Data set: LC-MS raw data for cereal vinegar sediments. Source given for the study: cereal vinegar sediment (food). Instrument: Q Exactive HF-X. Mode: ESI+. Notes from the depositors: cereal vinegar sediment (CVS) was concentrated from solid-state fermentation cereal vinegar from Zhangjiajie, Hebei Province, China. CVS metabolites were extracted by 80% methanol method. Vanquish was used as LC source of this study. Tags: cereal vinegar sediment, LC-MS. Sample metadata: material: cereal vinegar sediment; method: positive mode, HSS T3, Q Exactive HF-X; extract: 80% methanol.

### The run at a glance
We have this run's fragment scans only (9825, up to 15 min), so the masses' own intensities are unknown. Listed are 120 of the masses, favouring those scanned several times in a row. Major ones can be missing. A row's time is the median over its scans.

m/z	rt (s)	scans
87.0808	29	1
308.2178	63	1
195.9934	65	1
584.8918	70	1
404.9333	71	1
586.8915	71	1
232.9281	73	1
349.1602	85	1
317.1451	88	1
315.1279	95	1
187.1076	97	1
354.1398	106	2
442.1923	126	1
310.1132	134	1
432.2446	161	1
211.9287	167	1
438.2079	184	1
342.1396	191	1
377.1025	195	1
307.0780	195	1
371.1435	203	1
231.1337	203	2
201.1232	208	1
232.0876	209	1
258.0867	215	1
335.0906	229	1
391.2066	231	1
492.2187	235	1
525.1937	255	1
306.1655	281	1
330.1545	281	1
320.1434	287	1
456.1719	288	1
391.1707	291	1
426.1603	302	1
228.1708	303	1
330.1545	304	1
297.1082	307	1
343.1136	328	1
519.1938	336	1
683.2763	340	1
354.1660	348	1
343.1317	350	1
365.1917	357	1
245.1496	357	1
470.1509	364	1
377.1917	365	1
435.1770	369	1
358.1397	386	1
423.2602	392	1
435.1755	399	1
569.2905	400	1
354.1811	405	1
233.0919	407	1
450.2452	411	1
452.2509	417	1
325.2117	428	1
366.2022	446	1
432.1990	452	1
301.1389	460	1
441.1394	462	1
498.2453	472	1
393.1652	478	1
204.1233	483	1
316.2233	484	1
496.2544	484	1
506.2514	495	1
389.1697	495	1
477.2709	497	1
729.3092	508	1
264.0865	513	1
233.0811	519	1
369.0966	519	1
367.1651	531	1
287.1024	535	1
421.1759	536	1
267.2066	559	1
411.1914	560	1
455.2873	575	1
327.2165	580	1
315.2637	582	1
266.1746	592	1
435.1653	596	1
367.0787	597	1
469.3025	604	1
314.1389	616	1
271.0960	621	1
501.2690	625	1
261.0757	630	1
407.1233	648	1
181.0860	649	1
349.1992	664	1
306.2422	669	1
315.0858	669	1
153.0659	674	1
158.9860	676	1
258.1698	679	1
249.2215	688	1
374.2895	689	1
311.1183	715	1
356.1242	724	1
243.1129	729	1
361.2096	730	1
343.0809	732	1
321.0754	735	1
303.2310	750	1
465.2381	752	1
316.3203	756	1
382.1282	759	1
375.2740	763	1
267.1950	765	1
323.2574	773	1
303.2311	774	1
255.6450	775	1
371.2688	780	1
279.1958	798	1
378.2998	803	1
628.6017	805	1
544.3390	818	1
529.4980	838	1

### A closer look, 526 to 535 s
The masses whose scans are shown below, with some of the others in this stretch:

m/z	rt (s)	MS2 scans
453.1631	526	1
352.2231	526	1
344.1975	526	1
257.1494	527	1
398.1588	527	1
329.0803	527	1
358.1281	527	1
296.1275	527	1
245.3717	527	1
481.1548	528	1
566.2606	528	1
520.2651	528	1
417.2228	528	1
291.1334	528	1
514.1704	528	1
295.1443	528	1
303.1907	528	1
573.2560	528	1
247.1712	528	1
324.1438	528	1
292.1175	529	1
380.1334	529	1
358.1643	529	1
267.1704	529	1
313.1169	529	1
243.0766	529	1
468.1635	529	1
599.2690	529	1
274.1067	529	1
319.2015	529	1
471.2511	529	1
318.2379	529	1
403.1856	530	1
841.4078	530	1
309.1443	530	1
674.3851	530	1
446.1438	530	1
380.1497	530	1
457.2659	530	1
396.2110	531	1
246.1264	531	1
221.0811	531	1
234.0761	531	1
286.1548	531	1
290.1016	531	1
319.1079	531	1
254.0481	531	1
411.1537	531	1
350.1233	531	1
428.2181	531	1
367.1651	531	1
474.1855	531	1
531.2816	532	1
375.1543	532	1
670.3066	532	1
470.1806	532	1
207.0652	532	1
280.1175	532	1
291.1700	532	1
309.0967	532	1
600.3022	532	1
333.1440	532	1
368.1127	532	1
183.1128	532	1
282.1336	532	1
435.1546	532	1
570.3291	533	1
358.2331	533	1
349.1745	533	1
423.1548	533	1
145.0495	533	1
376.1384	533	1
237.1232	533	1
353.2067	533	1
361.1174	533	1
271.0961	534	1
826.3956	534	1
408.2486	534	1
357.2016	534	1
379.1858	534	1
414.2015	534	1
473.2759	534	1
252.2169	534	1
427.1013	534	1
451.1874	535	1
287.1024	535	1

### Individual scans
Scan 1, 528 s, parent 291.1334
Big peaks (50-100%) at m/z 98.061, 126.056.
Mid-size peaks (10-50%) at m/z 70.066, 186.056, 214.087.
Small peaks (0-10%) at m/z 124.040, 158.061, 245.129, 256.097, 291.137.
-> Likely formula C15H18N2O4 ([M+H]+, ion C15H19N2O4+). Likely class: Carboxylic acids and derivatives.
Candidates for C15H18N2O4 [M+H]+, with the chance of each: O=CN1CCCC1C(=O)NC(Cc1ccccc1)C(=O)O (in silico): 0.19; O=C(CN1CCCC1=O)NC(Cc1ccccc1)C(=O)O: 0.14; something else: 0.67
Assigned peaks: 291.137 C15H19N2O4+ precursor; 256.097 C15H14NO3+ (H2O + NH3 lost); 245.129 C14H17N2O2+ (CH2O2 lost); 214.087 C13H12NO2+ (C2H7NO2 lost); 186.056 C11H8NO2+ (C4H11NO2 lost); 158.061 C10H8NO+ (C5H11NO3 lost); 126.056 C6H8NO2+ (C9H11NO2 lost); 124.040 C6H6NO2+ (C9H13NO2 lost); 98.061 C5H8NO+ (C10H11NO3 lost); 70.066 C4H8N+

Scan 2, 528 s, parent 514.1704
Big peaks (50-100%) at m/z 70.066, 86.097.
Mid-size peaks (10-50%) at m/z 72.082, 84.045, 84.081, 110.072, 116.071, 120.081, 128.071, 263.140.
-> Small ions: 128.071 C6H10NO2+, 120.081 C8H10N+, 116.071 C5H10NO2+, 110.072 C5H8N3+, 86.097 C5H12N+, 84.081 C5H10N+, 84.045 C4H6NO+, 72.082 C4H10N+, 70.066 C4H8N+. Possible markers: 120.081 (phenylalanine immonium), 110.072 (histidine immonium), 86.097 (leucine or isoleucine immonium). No confident formula. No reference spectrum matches.

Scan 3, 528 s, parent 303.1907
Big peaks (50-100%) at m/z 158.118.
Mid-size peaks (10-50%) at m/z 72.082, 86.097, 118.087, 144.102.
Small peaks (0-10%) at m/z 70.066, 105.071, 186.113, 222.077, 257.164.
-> Likely formula C14H26N2O5 ([M+H]+, ion C14H27N2O5+).
Assigned peaks: 186.113 C9H16NO3+ (C5H11NO2 lost); 158.118 C8H16NO2+ (C6H11NO3 lost); 144.102 C7H14NO2+ (C7H13NO3 lost); 118.087 C5H12NO2+ (C9H15NO3 lost); 105.071 C8H9+; 86.097 C5H12N+; 72.082 C4H10N+; 70.066 C4H8N+

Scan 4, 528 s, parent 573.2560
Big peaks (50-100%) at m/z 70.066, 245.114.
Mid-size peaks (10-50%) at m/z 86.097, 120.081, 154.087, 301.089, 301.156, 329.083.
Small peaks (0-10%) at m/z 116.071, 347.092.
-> Small ions: 154.087 C8H12NO2+, 120.081 C8H10N+, 116.071 C5H10NO2+, 86.097 C5H12N+, 70.066 C4H8N+. Possible markers: 120.081 (phenylalanine immonium), 86.097 (leucine or isoleucine immonium), 70.066 (proline immonium). No confident formula. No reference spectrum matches.

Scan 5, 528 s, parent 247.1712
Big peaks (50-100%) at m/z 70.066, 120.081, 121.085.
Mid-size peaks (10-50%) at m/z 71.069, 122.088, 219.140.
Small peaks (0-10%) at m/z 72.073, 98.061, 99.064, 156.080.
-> Precursor loses C2H4 to 219.140. Small ions: 70.066 C4H8N+. Possible markers: 70.066 (proline immonium). No confident formula. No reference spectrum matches.

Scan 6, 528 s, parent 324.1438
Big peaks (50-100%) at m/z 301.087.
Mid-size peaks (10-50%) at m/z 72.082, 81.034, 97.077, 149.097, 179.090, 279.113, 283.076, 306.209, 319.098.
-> Small ions: 149.097 C10H13O+, 97.077 C5H9N2+, 81.034 C5H5O+, 72.082 C4H10N+. No confident formula. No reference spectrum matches.

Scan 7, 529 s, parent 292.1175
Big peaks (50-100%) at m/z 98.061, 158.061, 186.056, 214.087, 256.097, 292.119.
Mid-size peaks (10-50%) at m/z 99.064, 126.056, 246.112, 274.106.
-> Ion formula probably C15H18NO5+.
Assigned peaks: 292.119 C15H18NO5+ precursor; 214.087 C13H12NO2+ (C2H6O3 lost); 186.056 C11H8NO2+ (C4H10O3 lost); 158.061 C10H8NO+ (C5H10O4 lost); 126.056 C6H8NO2+ (C9H10O3 lost); 98.061 C5H8NO+ (C10H10O4 lost)

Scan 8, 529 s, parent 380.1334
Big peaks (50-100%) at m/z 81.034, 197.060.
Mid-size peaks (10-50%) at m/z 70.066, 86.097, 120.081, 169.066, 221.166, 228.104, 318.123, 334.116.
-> Small ions: 120.081 C8H10N+, 86.097 C5H12N+, 81.034 C5H5O+, 70.066 C4H8N+. Possible markers: 120.081 (phenylalanine immonium), 86.097 (leucine or isoleucine immonium), 70.066 (proline immonium). No confident formula. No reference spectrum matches.

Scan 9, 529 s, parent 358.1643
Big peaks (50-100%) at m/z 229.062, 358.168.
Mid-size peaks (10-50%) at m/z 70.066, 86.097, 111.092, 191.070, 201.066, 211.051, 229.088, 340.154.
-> Precursor loses H2O to 340.154. Small ions: 111.092 C6H11N2+, 86.097 C5H12N+, 70.066 C4H8N+. Possible markers: 86.097 (leucine or isoleucine immonium), 70.066 (proline immonium). No confident formula. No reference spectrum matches.

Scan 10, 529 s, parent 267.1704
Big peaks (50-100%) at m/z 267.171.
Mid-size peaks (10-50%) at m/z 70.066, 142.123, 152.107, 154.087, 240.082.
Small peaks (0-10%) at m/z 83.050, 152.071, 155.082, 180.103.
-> Ion formula C14H23N2O3+; adduct and structure open.
Assigned peaks: 267.171 C14H23N2O3+ precursor; 180.103 C10H14NO2+ (C4H9NO lost); 155.082 C7H11N2O2+ (C7H12O lost); 154.087 C8H12NO2+ (C6H11NO lost); 152.107 C9H14NO+ (C5H9NO2 lost); 152.071 C8H10NO2+ (C6H13NO lost); 142.123 C8H16NO+ (C6H7NO2 lost); 83.050 C5H7O+ (C9H16N2O2 lost); 70.066 C4H8N+ (C10H15NO3 lost)

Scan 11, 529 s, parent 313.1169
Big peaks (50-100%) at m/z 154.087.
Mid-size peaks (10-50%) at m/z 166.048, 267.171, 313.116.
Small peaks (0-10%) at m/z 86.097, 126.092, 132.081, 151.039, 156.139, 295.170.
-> Small ions: 154.087 C8H12NO2+, 132.081 C9H10N+, 86.097 C5H12N+. No confident formula. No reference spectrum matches.

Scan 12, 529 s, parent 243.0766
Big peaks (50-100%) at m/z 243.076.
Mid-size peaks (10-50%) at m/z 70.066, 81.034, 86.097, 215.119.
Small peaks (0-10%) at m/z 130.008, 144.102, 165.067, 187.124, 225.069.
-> Ion formula probably C13H11N2O3+. This ion alone may not settle the call.

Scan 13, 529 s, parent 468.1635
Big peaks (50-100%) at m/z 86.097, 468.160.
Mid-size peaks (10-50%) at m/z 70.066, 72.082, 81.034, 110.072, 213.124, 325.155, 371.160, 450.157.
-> Small ions: 110.072 C5H8N3+, 86.097 C5H12N+, 81.034 C5H5O+, 72.082 C4H10N+, 70.066 C4H8N+. Possible markers: 86.097 (leucine or isoleucine immonium), 70.066 (proline immonium). No confident formula. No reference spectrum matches.

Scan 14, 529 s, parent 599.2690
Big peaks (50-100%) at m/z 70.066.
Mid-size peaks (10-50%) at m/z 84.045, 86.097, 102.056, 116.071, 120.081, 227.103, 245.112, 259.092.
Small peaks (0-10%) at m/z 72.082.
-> Ion formula C28H40N4NaO9+; adduct and structure open. This ion alone may not settle the call.
Assigned peaks: 245.112 C8H18N2NaO5+; 227.103 C10H15N2O4+; 120.081 C8H10N+; 116.071 C5H10NO2+; 102.056 C4H8NO2+; 86.097 C5H12N+; 84.045 C4H6NO+; 72.082 C4H10N+; 70.066 C4H8N+

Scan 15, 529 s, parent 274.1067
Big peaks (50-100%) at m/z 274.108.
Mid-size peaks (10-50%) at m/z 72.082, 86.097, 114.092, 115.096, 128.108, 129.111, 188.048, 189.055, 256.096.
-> Ion formula probably C15H16NO4+.

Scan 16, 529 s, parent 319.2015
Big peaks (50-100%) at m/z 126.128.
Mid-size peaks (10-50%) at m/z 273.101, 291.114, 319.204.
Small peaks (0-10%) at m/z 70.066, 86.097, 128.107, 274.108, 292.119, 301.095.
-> Likely formula C18H26N2O3 ([M+H]+, ion C18H27N2O3+).
Assigned peaks: 319.204 C18H27N2O3+ precursor; 128.107 C7H14NO+ (C11H13NO2 lost); 126.128 C8H16N+ (C10H11NO3 lost); 86.097 C5H12N+; 70.066 C4H8N+

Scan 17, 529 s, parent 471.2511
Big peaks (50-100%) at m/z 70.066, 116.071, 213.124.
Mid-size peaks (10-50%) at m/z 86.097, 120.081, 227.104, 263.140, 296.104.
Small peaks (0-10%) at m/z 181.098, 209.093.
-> Small ions: 120.081 C8H10N+, 116.071 C5H10NO2+, 86.097 C5H12N+, 70.066 C4H8N+. Possible markers: 120.081 (phenylalanine immonium), 86.097 (leucine or isoleucine immonium), 70.066 (proline immonium). Tentative formulas, best first: C23H39N2O6S+, score 0.10. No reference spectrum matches.

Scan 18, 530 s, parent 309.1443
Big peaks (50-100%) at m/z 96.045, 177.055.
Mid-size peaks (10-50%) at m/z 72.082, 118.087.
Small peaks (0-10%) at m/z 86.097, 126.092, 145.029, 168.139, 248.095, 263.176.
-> Ion formula probably C15H21N2O5+.
Assigned peaks: 177.055 C10H9O3+ (C5H12N2O2 lost); 168.139 C10H18NO+ (C5H3NO4 lost); 145.029 C9H5O2+ (C6H16N2O3 lost); 126.092 C7H12NO+ (C8H9NO4 lost); 118.087 C5H12NO2+ (C10H9NO3 lost); 96.045 C5H6NO+; 86.097 C5H12N+; 72.082 C4H10N+

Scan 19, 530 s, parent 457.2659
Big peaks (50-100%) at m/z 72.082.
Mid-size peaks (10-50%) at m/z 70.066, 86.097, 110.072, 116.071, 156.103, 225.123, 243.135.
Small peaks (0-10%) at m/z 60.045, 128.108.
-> Likely formula C21H36N4O7 ([M+H]+, ion C21H37N4O7+). Likely class: Carboxylic acids and derivatives.
Assigned peaks: 243.135 C11H19N2O4+; 156.103 C8H14NO2+; 128.108 C7H14NO+; 116.071 C5H10NO2+; 110.072 C5H8N3+; 86.097 C5H12N+; 72.082 C4H10N+; 70.066 C4H8N+; 60.045 C2H6NO+

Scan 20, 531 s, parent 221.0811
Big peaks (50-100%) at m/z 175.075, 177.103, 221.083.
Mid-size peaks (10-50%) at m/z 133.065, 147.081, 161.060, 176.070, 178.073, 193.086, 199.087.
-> Ion formula C12H13O4+; adduct and structure open.

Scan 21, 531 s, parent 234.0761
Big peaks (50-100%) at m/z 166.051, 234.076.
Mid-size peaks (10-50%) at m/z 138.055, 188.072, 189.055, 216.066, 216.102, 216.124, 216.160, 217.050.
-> Ion formula C12H12NO4+; adduct and structure open.
Assigned peaks: 234.076 C12H12NO4+ precursor; 217.050 C12H9O4+ (NH3 lost); 216.066 C12H10NO3+ (H2O lost); 189.055 C11H9O3+ (CH3NO lost); 188.072 C11H10NO2+ (CH2O2 lost); 166.051 C8H8NO3+ (C4H4O lost); 138.055 C7H8NO2+ (C5H4O2 lost)

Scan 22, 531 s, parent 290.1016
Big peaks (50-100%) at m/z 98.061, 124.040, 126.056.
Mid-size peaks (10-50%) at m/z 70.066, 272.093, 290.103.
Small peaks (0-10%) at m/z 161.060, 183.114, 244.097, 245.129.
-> Ion formula probably C15H16NO5+.
Assigned peaks: 290.103 C15H16NO5+ precursor; 272.093 C15H14NO4+ (H2O lost); 244.097 C14H14NO3+ (CH2O2 lost); 161.060 C10H9O2+ (C5H7NO3 lost); 126.056 C6H8NO2+ (C9H8O3 lost); 124.040 C6H6NO2+ (C9H10O3 lost); 98.061 C5H8NO+ (C10H8O4 lost); 70.066 C4H8N+

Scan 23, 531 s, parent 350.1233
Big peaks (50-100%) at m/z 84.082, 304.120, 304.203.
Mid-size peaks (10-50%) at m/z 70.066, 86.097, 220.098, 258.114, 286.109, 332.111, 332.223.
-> Ion formula C17H20NO7+; adduct and structure open.
Assigned peaks: 304.120 C16H18NO5+ (CH2O2 lost); 286.109 C16H16NO4+ (CH2O2 + H2O lost); 258.114 C15H16NO3+ (C2H4O4 lost); 220.098 C12H14NO3+ (C5H6O4 lost); 86.097 C5H12N+; 84.082 C5H10N+; 70.066 C4H8N+

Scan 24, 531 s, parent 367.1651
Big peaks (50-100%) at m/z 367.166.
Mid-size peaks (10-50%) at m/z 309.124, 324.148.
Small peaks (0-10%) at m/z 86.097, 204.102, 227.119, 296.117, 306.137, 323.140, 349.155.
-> Likely formula C21H22N2O4 ([M+H]+, ion C21H23N2O4+).
Assigned peaks: 367.166 C21H23N2O4+ precursor; 349.155 C21H21N2O3+ (H2O lost); 324.148 C19H20N2O3+•; 323.140 C19H19N2O3+ (C2H4O lost); 309.124 C18H17N2O3+ (C3H6O lost); 296.117 C17H16N2O3+•; 227.119 C14H15N2O+ (C7H8O3 lost); 204.102 C12H14NO2+ (C9H9NO2 lost); 86.097 C5H12N+

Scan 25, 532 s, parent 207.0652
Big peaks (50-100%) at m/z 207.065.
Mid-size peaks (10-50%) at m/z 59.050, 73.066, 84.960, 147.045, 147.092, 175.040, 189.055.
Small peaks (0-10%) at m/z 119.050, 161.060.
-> Ion formula C11H11O4+; adduct and structure open.
Assigned peaks: 207.065 C11H11O4+ precursor; 189.055 C11H9O3+ (H2O lost); 175.040 C10H7O3+ (CH4O lost); 161.060 C10H9O2+ (CH2O2 lost); 147.045 C9H7O2+ (C2H4O2 lost); 119.050 C8H7O+ (C3H4O3 lost); 59.050 C3H7O+ (C8H4O3 lost)

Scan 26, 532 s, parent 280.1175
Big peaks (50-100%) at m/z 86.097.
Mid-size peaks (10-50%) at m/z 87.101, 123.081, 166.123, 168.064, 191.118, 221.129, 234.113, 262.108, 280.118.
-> Likely formula C14H17NO5 ([M+H]+, ion C14H18NO5+).
Assigned peaks: 280.118 C14H18NO5+ precursor; 262.108 C14H16NO4+ (H2O lost); 234.113 C13H16NO3+ (CH2O2 lost); 166.123 C10H16NO+ (C4H2O4 lost); 123.081 C8H11O+ (C6H7NO4 lost); 86.097 C5H12N+ (C9H6O5 lost)

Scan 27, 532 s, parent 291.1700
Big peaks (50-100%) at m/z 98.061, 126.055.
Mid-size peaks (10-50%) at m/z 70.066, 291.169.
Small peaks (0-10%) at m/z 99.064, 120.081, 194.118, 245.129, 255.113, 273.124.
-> Likely formula C16H22N2O3 ([M+H]+, ion C16H23N2O3+). Likely class: Carboxylic acids and derivatives.
Assigned peaks: 291.169 C16H23N2O3+ precursor; 245.129 C14H17N2O2+ (C2H6O lost); 194.118 C11H16NO2+ (C5H7NO lost); 126.055 C6H8NO2+ (C10H15NO lost); 98.061 C5H8NO+ (C11H15NO2 lost); 70.066 C4H8N+

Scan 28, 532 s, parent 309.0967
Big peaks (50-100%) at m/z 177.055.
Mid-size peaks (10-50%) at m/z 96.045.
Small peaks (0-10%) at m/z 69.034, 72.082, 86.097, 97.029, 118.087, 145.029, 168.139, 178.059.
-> Ion formula C15H17O7+; adduct and structure open.
Assigned peaks: 177.055 C10H9O3+ (C5H8O4 lost); 145.029 C9H5O2+ (C6H12O5 lost); 97.029 C5H5O2+; 69.034 C4H5O+

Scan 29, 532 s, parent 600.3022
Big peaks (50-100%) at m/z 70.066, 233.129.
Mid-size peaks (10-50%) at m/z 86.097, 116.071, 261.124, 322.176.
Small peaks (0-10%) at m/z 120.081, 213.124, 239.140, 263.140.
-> Ion formula C30H42N5O8+; adduct and structure open. Likely class: Polypeptides.
Assigned peaks: 263.140 C14H19N2O3+; 261.124 C14H17N2O3+; 239.140 C12H19N2O3+; 233.129 C13H17N2O2+; 213.124 C10H17N2O3+; 120.081 C8H10N+; 116.071 C5H10NO2+; 86.097 C5H12N+; 70.066 C4H8N+

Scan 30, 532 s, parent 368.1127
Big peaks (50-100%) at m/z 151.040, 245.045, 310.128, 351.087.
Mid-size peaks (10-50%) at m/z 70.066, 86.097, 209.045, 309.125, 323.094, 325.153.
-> Ion formula probably C20H18NO6+.
Assigned peaks: 351.087 C20H15O6+ (NH3 lost); 323.094 C19H15O5+ (CH3NO lost); 245.045 C13H9O5+ (C7H9NO lost); 209.045 C10H9O5+ (C10H9NO lost); 151.040 C8H7O3+; 70.066 C4H8N+

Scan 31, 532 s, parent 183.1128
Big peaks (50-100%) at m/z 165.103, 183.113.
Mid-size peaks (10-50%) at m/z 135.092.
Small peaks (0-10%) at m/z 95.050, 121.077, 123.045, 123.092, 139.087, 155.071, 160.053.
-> Ion formula C9H15N2O2+; adduct and structure open. Possibly formed in the source.
Assigned peaks: 183.113 C9H15N2O2+ precursor; 165.103 C9H13N2O+ (H2O lost); 139.087 C7H11N2O+ (C2H4O lost); 135.092 C8H11N2+ (CH4O2 lost); 123.092 C7H11N2+ (C2H4O2 lost); 123.045 C7H7O2+ (C2H8N2 lost)

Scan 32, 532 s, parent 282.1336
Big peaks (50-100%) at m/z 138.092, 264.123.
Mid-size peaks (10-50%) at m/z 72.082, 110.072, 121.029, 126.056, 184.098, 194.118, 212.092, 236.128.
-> Ion formula probably C14H20NO5+.
Assigned peaks: 264.123 C14H18NO4+ (H2O lost); 212.092 C10H14NO4+ (C4H6O lost); 194.118 C11H16NO2+ (C3H4O3 lost); 184.098 C9H14NO3+ (C5H6O2 lost); 138.092 C8H12NO+ (C6H8O4 lost); 126.056 C6H8NO2+ (C8H12O3 lost); 121.029 C7H5O2+ (C7H15NO3 lost); 72.082 C4H10N+

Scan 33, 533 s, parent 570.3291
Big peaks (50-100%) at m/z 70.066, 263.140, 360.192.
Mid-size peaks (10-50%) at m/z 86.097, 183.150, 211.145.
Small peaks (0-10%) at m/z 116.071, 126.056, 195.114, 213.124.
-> Likely formula C30H43N5O6 ([M+H]+, ion C30H44N5O6+). Likely class: Polypeptides.
Assigned peaks: 360.192 C19H26N3O4+; 263.140 C14H19N2O3+; 213.124 C10H17N2O3+; 211.145 C11H19N2O2+; 195.114 C10H15N2O2+; 183.150 C10H19N2O+; 126.056 C6H8NO2+; 116.071 C5H10NO2+; 86.097 C5H12N+; 70.066 C4H8N+

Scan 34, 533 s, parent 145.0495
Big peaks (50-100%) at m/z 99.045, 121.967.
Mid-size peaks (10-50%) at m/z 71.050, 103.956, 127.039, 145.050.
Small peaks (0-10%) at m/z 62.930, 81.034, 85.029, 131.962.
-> Ion formula C6H9O4+; adduct and structure open.
Assigned peaks: 145.050 C6H9O4+ precursor; 127.039 C6H7O3+ (H2O lost); 99.045 C5H7O2+ (CH2O2 lost); 85.029 C4H5O2+ (C2H4O2 lost); 81.034 C5H5O+ (CH2O2 + H2O lost); 71.050 C4H7O+ (C2H2O3 lost)

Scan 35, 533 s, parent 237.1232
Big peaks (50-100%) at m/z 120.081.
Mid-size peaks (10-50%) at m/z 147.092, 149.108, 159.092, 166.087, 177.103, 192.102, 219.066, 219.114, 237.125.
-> Ion formula C12H17N2O3+; adduct and structure open.
Assigned peaks: 237.125 C12H17N2O3+ precursor; 219.114 C12H15N2O2+ (H2O lost); 192.102 C11H14NO2+ (CH3NO lost); 177.103 C10H13N2O+ (C2H4O2 lost); 166.087 C9H12NO2+ (C3H5NO lost); 159.092 C10H11N2+ (C2H6O3 lost); 149.108 C9H13N2+ (C3H4O3 lost); 147.092 C9H11N2+ (C3H6O3 lost); 120.081 C8H10N+ (C4H7NO3 lost)

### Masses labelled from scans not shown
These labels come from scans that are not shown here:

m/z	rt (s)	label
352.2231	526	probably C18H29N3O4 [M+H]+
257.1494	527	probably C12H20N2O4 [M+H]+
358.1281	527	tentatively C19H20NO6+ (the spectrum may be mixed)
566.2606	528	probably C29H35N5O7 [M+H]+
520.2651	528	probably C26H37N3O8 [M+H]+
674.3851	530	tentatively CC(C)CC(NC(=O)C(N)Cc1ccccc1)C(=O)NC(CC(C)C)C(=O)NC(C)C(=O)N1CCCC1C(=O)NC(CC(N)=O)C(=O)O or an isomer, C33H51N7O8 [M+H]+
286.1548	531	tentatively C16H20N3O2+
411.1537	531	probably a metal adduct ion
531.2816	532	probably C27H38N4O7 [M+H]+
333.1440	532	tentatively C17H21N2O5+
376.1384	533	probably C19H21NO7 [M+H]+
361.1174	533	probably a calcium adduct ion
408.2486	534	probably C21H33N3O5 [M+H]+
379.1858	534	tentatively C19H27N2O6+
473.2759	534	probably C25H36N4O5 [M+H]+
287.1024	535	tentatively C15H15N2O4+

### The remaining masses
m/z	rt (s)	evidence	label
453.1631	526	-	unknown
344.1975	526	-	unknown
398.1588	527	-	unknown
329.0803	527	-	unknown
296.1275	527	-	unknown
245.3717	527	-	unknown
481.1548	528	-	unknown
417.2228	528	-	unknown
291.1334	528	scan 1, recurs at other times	probably C15H18N2O4 [M+H]+ (perhaps background, or a peak's tail)
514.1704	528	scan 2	unknown
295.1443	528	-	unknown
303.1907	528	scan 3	probably C14H26N2O5 [M+H]+
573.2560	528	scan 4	unknown
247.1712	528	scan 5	unknown
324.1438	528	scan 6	unknown
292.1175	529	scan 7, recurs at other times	tentatively C15H18NO5+ (perhaps background, or a peak's tail)
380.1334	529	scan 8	unknown
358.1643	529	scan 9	unknown
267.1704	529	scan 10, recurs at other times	C14H23N2O3+ (perhaps background, or a peak's tail)
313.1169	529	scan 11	unknown
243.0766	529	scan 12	tentatively C13H11N2O3+
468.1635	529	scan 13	unknown
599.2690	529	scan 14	probably C28H40N4NaO9+
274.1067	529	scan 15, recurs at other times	tentatively C15H16NO4+ (perhaps background, or a peak's tail)
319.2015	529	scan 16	probably C18H26N2O3 [M+H]+
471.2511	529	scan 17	unknown
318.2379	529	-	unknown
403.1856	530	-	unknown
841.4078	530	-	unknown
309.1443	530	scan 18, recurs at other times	tentatively C15H21N2O5+ (perhaps background, or a peak's tail)
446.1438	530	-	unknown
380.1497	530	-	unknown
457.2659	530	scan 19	probably C21H36N4O7 [M+H]+
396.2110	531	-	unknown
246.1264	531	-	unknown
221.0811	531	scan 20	probably C12H13O4+
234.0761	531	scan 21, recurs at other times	C12H12NO4+ (perhaps background, or a peak's tail)
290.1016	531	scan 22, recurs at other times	tentatively C15H16NO5+ (perhaps background, or a peak's tail)
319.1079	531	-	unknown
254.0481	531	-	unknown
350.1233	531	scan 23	C17H20NO7+
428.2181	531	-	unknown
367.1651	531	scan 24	probably C21H22N2O4 [M+H]+
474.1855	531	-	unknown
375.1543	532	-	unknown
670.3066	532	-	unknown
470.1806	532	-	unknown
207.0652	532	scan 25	C11H11O4+
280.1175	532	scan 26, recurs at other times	probably C14H17NO5 [M+H]+ (perhaps background, or a peak's tail)
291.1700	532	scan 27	probably C16H22N2O3 [M+H]+
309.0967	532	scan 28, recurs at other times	C15H17O7+ (perhaps background, or a peak's tail)
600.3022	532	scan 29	C30H42N5O8+
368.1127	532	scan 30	tentatively C20H18NO6+
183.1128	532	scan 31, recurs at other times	C9H15N2O2+ (perhaps background, or a peak's tail)
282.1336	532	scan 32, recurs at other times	tentatively C14H20NO5+ (perhaps background, or a peak's tail)
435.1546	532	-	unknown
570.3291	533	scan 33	probably C30H43N5O6 [M+H]+
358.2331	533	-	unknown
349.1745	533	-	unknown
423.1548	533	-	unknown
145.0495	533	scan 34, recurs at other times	C6H9O4+ (perhaps background, or a peak's tail)
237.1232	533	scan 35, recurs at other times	C12H17N2O3+ (perhaps background, or a peak's tail)
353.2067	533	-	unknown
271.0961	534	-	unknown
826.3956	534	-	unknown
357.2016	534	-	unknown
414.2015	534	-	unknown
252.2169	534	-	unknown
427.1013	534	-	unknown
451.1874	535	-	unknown